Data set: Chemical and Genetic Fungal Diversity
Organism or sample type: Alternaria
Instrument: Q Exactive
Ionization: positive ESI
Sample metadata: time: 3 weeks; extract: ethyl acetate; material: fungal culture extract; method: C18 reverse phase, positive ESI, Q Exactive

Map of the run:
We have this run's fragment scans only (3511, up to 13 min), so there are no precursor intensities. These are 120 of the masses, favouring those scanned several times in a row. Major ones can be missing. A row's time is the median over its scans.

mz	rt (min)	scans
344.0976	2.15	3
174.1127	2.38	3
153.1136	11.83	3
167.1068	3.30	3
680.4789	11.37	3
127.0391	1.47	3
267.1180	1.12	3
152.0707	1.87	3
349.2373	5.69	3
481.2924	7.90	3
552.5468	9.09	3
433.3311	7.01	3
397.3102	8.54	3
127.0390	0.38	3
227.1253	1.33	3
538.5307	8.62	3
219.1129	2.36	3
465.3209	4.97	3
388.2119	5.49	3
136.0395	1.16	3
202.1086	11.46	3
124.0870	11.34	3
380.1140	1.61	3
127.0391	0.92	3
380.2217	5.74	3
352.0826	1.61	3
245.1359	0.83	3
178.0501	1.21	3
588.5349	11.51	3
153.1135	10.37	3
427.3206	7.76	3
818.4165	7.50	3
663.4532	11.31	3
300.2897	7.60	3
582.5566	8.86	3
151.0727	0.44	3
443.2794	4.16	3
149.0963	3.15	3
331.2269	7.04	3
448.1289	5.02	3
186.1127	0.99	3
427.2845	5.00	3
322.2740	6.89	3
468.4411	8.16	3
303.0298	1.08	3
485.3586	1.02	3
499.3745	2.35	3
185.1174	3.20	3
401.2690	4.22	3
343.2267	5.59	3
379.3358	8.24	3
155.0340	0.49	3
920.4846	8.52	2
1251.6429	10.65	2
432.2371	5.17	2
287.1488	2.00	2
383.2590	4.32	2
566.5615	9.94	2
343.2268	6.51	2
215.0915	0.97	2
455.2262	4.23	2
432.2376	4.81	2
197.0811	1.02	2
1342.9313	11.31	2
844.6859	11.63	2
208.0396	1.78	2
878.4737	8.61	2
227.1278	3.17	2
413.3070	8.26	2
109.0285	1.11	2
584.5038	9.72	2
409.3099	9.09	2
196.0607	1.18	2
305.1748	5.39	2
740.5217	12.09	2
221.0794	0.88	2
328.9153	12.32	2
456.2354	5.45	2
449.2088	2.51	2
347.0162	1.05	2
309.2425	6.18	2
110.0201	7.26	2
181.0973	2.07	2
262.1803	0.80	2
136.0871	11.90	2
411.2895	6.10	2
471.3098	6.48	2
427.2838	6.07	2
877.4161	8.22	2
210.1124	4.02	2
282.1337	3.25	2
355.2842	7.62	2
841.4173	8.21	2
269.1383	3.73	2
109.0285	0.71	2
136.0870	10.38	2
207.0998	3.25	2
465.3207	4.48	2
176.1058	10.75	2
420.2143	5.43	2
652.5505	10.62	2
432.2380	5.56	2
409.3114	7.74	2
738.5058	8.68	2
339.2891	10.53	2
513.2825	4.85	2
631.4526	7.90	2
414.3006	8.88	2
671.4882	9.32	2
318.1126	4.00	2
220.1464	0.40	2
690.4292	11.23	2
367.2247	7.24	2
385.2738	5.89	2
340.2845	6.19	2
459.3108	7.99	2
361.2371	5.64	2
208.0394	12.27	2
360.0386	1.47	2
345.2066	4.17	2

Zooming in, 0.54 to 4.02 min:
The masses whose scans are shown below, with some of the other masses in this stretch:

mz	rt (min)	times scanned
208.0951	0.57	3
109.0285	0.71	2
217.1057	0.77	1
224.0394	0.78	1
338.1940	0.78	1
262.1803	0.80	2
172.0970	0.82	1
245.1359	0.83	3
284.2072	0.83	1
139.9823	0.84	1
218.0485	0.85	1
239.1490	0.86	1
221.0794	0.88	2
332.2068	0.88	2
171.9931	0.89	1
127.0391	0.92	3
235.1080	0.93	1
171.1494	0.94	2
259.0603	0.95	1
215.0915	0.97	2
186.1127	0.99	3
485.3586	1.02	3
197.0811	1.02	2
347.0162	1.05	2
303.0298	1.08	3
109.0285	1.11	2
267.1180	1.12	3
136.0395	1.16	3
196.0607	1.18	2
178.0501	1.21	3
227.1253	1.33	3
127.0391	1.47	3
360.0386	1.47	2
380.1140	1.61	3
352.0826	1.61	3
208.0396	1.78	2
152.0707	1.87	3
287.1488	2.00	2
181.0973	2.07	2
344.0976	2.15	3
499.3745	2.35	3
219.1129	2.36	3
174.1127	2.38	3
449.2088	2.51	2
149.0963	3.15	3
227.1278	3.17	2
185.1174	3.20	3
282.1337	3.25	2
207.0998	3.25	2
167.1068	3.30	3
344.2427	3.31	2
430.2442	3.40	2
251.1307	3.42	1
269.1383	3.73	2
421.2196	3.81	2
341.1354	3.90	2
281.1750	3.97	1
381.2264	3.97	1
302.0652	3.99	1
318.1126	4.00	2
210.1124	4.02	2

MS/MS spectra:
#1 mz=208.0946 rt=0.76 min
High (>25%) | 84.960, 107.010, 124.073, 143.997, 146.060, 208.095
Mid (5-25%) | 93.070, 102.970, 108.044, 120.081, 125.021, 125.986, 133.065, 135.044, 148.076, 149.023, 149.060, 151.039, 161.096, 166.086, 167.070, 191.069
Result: Composition C9H15NNaO3+; not identified further. Another ion of the same compound would help confirm this.

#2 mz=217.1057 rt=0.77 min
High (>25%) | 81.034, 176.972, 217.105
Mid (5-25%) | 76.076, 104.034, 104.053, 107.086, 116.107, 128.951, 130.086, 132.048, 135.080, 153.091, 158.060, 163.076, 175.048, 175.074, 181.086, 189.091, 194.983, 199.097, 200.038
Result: By mass alone: 153.091 C9H13O2+, 107.086 C8H11+, 81.034 C5H5O+, 76.076 C3H10NO+. No confident formula. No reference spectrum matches.

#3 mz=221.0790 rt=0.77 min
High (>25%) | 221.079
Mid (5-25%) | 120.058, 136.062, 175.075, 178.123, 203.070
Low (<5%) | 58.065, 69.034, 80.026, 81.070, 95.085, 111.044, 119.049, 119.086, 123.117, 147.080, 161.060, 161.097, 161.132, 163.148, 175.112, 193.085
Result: Ion formula probably C10H14NaO4+.

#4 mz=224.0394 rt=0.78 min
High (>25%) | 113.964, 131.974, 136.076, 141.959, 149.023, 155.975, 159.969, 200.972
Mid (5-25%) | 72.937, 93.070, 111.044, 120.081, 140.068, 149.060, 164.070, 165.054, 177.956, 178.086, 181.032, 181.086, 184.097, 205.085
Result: By mass alone: 136.076 C8H10NO+, 120.081 C8H10N+, 111.044 C6H7O2+, 93.070 C7H9+. No confident formula. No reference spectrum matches.

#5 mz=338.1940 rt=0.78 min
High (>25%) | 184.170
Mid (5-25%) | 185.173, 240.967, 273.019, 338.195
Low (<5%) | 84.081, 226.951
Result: Ion formula probably C16H29NNaO5+. Another ion of the same compound would help confirm this. Estimated probability 0.67.
Fragment ions:
  338.195: C16H29NNaO5+ precursor
  184.170: C11H22NO+
  84.081: C5H10N+

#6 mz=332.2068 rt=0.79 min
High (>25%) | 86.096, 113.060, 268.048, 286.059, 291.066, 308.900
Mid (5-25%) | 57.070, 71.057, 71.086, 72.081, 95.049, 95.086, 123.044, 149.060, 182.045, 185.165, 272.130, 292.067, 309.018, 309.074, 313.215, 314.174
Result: Ion formula probably C16H30NO6+. A better scan would help confirm this.

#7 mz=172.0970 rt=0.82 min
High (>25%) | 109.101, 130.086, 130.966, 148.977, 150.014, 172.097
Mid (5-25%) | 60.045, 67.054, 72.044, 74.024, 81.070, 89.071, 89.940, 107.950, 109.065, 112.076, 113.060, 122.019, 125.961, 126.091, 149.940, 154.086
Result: Ion formula probably C8H14NO3+.

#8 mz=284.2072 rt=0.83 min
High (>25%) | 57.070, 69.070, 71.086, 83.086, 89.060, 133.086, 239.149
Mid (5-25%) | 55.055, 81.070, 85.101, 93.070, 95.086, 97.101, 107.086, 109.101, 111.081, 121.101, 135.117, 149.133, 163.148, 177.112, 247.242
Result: Likely formula C12H26O6 ([M+NH4]+, ion C12H30NO6+). Estimated probability 0.86.
Fragment ions:
  239.149: C10H23O6+
  149.133: C11H17+
  135.117: C10H15+
  133.086: C6H13O3+
  111.081: C7H11O+
  109.101: C8H13+
  107.086: C8H11+
  97.101: C7H13+
  95.086: C7H11+
  93.070: C7H9+
  89.060: C4H9O2+
  85.101: C6H13+
  83.086: C6H11+
  81.070: C6H9+
  71.086: C5H11+
  69.070: C5H9+
  57.070: C4H9+
  55.055: C4H7+
Ranked candidates for C12H26O6 [M+NH4]+:
  3,6,9,12,15-Pentaoxaheptadecan-1-ol, CCOCCOCCOCCOCCOCCO: 0.11
  not listed: 0.89

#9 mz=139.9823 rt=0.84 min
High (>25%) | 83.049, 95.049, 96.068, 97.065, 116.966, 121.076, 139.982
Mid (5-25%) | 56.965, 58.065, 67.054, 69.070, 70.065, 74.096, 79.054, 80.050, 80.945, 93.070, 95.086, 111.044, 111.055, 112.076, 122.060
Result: No confident formula. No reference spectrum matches.

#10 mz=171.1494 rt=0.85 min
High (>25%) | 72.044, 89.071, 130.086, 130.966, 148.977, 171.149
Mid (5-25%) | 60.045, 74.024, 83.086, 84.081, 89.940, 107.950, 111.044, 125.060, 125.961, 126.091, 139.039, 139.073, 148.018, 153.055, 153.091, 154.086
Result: Ion formula probably C9H19N2O+. Some main peaks are unassigned, so the spectrum may be mixed.

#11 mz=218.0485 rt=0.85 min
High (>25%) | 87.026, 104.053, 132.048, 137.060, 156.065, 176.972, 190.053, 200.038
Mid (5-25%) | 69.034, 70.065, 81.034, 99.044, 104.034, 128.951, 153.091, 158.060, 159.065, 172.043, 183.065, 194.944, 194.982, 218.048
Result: Ion formula probably C8H12NO4S+. Estimated probability 0.78.
Fragment ions:
  218.048: C8H12NO4S+ precursor
  200.038: C8H10NO3S+
  190.053: C7H12NO3S+
  172.043: C7H10NO2S+
  159.065: C7H11O4+
  156.065: C7H10NO3+
  137.060: C8H9O2+
  132.048: C5H10NOS+
  104.053: C4H10NS+
  104.034: C3H6NO3+
  99.044: C5H7O2+
  87.026: C4H7S+
  81.034: C5H5O+
  70.065: C4H8N+
  69.034: C4H5O+

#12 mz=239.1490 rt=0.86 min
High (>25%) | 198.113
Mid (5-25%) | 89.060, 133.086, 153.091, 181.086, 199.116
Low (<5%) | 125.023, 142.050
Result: Ion formula probably C10H23O6+. Some main peaks are unassigned, so the spectrum may be mixed.

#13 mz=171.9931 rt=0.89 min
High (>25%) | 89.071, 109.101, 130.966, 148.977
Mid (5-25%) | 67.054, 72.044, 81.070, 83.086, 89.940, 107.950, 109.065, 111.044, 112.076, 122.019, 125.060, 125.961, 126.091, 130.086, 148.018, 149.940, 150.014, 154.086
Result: Probably not a sample metabolite as such: iron adduct ion, FeC4H8N2O2+. Estimated probability 0.71.

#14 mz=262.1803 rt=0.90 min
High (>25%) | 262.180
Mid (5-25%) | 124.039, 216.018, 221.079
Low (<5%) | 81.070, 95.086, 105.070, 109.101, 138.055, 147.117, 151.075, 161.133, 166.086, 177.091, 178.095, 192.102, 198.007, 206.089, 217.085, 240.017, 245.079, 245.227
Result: Ion formula probably C16H24NO2+. Estimated probability 0.81.
Fragment ions:
  262.180: C16H24NO2+ precursor
  192.102: C11H14NO2+
  177.091: C11H13O2+
  166.086: C9H12NO2+
  161.133: C12H17+
  151.075: C9H11O2+
  147.117: C11H15+
  138.055: C7H8NO2+
  124.039: C6H6NO2+
  109.101: C8H13+
  105.070: C8H9+
  95.086: C7H11+
  81.070: C6H9+

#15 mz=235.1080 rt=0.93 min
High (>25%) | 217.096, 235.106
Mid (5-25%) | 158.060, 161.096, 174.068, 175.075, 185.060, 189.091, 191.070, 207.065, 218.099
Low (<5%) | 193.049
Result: Ion formula probably C12H15N2O3+. A better scan would help confirm this.

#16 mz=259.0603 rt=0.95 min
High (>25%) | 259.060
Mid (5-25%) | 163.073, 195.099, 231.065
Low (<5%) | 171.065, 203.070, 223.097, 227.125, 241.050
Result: Composition C14H11O5+; not identified further. A better scan would help confirm this.

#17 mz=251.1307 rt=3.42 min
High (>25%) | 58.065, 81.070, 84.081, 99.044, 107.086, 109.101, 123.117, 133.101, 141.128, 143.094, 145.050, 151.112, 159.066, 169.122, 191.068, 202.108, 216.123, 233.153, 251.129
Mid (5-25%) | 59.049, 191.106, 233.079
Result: By mass alone: 141.128 C9H17O+, 133.101 C10H13+, 123.117 C9H15+, 109.101 C8H13+, 107.086 C8H11+, 84.081 C5H10N+, 81.070 C6H9+, 59.049 C3H7O+, 58.065 C3H8N+. No confident formula. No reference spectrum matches.

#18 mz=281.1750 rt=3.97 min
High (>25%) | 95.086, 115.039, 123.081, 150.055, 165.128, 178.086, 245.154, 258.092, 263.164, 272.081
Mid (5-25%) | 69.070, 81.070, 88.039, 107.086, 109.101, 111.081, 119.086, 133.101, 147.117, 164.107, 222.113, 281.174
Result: Ion formula probably C16H25O4+. Estimated probability 0.89.
Fragment ions:
  281.174: C16H25O4+ precursor
  263.164: C16H23O3+
  245.154: C16H21O2+
  165.128: C11H17O+
  147.117: C11H15+
  133.101: C10H13+
  123.081: C8H11O+
  119.086: C9H11+
  115.039: C5H7O3+
  111.081: C7H11O+
  109.101: C8H13+
  107.086: C8H11+
  95.086: C7H11+
  81.070: C6H9+
  69.070: C5H9+

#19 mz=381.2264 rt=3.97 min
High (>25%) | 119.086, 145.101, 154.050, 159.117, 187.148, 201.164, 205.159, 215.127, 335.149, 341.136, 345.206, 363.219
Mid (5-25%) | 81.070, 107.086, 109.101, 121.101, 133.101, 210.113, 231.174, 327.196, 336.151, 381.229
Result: Likely formula C21H32O6 ([M+H]+, ion C21H33O6+). Estimated probability 0.86.
Fragment ions:
  381.229: C21H33O6+ precursor
  345.206: C21H29O4+
  327.196: C21H27O3+
  231.174: C16H23O+
  215.127: C11H19O4+
  205.159: C14H21O+
  201.164: C15H21+
  187.148: C14H19+
  159.117: C12H15+
  145.101: C11H13+
  133.101: C10H13+
  119.086: C9H11+
  109.101: C8H13+
  107.086: C8H11+
  81.070: C6H9+

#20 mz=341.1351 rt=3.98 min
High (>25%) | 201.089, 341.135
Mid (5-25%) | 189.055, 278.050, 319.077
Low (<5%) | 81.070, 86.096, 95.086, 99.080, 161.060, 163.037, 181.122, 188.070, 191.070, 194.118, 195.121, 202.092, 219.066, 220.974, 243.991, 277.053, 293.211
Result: Likely formula C18H22O5 ([M+Na]+, ion C18H22NaO5+). Another ion of the same compound would help confirm this. Estimated probability 0.71.
Fragment ions:
  341.135: C18H22NaO5+ precursor
  219.066: C12H11O4+
  201.089: C11H14NaO2+
  191.070: C11H11O3+
  189.055: C11H9O3+
  181.122: C11H17O2+
  163.037: C7H8NaO3+
  161.060: C10H9O2+
  99.080: C6H11O+
  95.086: C7H11+
  81.070: C6H9+

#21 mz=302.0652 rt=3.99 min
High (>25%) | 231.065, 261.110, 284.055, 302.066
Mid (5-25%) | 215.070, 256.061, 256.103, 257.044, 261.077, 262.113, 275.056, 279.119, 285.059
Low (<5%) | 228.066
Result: Likely formula C15H11NO6 ([M+H]+, ion C15H12NO6+). A better scan would help confirm this. Estimated probability 0.71.
Fragment ions:
  302.066: C15H12NO6+ precursor
  284.055: C15H10NO5+
  275.056: C14H11O6+
  257.044: C14H9O5+
  256.061: C14H10NO4+
  231.065: C13H11O4+
  228.066: C13H10NO3+
  215.070: C13H11O3+

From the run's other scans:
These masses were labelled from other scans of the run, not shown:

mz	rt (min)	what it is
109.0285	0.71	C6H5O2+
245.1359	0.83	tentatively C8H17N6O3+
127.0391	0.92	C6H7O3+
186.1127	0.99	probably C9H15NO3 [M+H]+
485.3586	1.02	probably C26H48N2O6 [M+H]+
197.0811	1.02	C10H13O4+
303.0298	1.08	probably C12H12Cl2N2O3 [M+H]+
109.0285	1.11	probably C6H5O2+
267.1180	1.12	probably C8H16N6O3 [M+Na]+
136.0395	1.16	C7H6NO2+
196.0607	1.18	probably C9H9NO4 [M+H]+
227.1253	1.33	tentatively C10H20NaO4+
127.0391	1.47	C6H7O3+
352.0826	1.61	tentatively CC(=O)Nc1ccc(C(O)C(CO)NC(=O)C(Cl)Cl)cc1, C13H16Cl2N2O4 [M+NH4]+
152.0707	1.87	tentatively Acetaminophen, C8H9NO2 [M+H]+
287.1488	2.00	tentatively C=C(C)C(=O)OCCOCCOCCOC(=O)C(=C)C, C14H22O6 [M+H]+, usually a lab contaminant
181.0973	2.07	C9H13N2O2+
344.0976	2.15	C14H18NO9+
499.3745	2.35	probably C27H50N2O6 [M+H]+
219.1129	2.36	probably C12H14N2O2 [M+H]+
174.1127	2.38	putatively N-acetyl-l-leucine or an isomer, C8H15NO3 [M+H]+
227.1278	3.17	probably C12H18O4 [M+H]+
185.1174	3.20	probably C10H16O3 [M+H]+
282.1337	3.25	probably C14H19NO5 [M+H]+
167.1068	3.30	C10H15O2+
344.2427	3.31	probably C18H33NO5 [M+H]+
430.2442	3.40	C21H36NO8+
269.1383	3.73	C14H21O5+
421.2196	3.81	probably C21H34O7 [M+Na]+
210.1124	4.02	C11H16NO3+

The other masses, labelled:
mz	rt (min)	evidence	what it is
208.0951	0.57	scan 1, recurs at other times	probably C9H15NNaO3+ (perhaps background, or a peak's tail)
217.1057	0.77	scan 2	unknown
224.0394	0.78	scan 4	unknown
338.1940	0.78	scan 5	tentatively C16H29NNaO5+
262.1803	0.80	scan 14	tentatively C16H24NO2+
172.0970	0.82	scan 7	tentatively C8H14NO3+
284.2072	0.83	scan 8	probably C12H26O6 [M+NH4]+
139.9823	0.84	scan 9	unknown
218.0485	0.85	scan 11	tentatively C8H12NO4S+
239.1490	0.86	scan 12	tentatively C10H23O6+ (the spectrum may be mixed)
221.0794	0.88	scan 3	tentatively C10H14NaO4+
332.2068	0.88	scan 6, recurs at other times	tentatively C16H30NO6+ (perhaps background, or a peak's tail)
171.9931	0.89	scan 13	probably an iron adduct ion
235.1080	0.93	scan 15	tentatively C12H15N2O3+
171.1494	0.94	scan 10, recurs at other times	tentatively C9H19N2O+ (the spectrum may be mixed) (perhaps background, or a peak's tail)
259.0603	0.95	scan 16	probably C14H11O5+
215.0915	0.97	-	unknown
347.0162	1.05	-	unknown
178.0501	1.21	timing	probably [M+H-H2O]+ of the molecule that gives 196.0607 (C9H9NO4)
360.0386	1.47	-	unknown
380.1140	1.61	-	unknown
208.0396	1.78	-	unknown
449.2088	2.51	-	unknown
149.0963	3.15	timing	probably [M+H-2H2O]+ of the molecule that gives 185.1174 (C10H16O3)
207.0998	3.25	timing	probably [M+Na]+ of the molecule that gives 185.1174 (C10H16O3)
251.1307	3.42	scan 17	unknown
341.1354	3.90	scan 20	probably C18H22O5 [M+Na]+
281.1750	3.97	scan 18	tentatively C16H25O4+
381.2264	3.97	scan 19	probably C21H32O6 [M+H]+
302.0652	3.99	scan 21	probably C15H11NO6 [M+H]+
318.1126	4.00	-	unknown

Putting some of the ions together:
- At 1.18 min, 2 masses probably come from one molecule, C9H9NO4: 196.0607 [M+H]+ and 178.0501 [M+H-H2O]+.
- At 3.20 min, 3 masses probably come from one molecule, C10H16O3: 185.1174 [M+H]+, 207.0998 [M+Na]+ and 149.0963 [M+H-2H2O]+.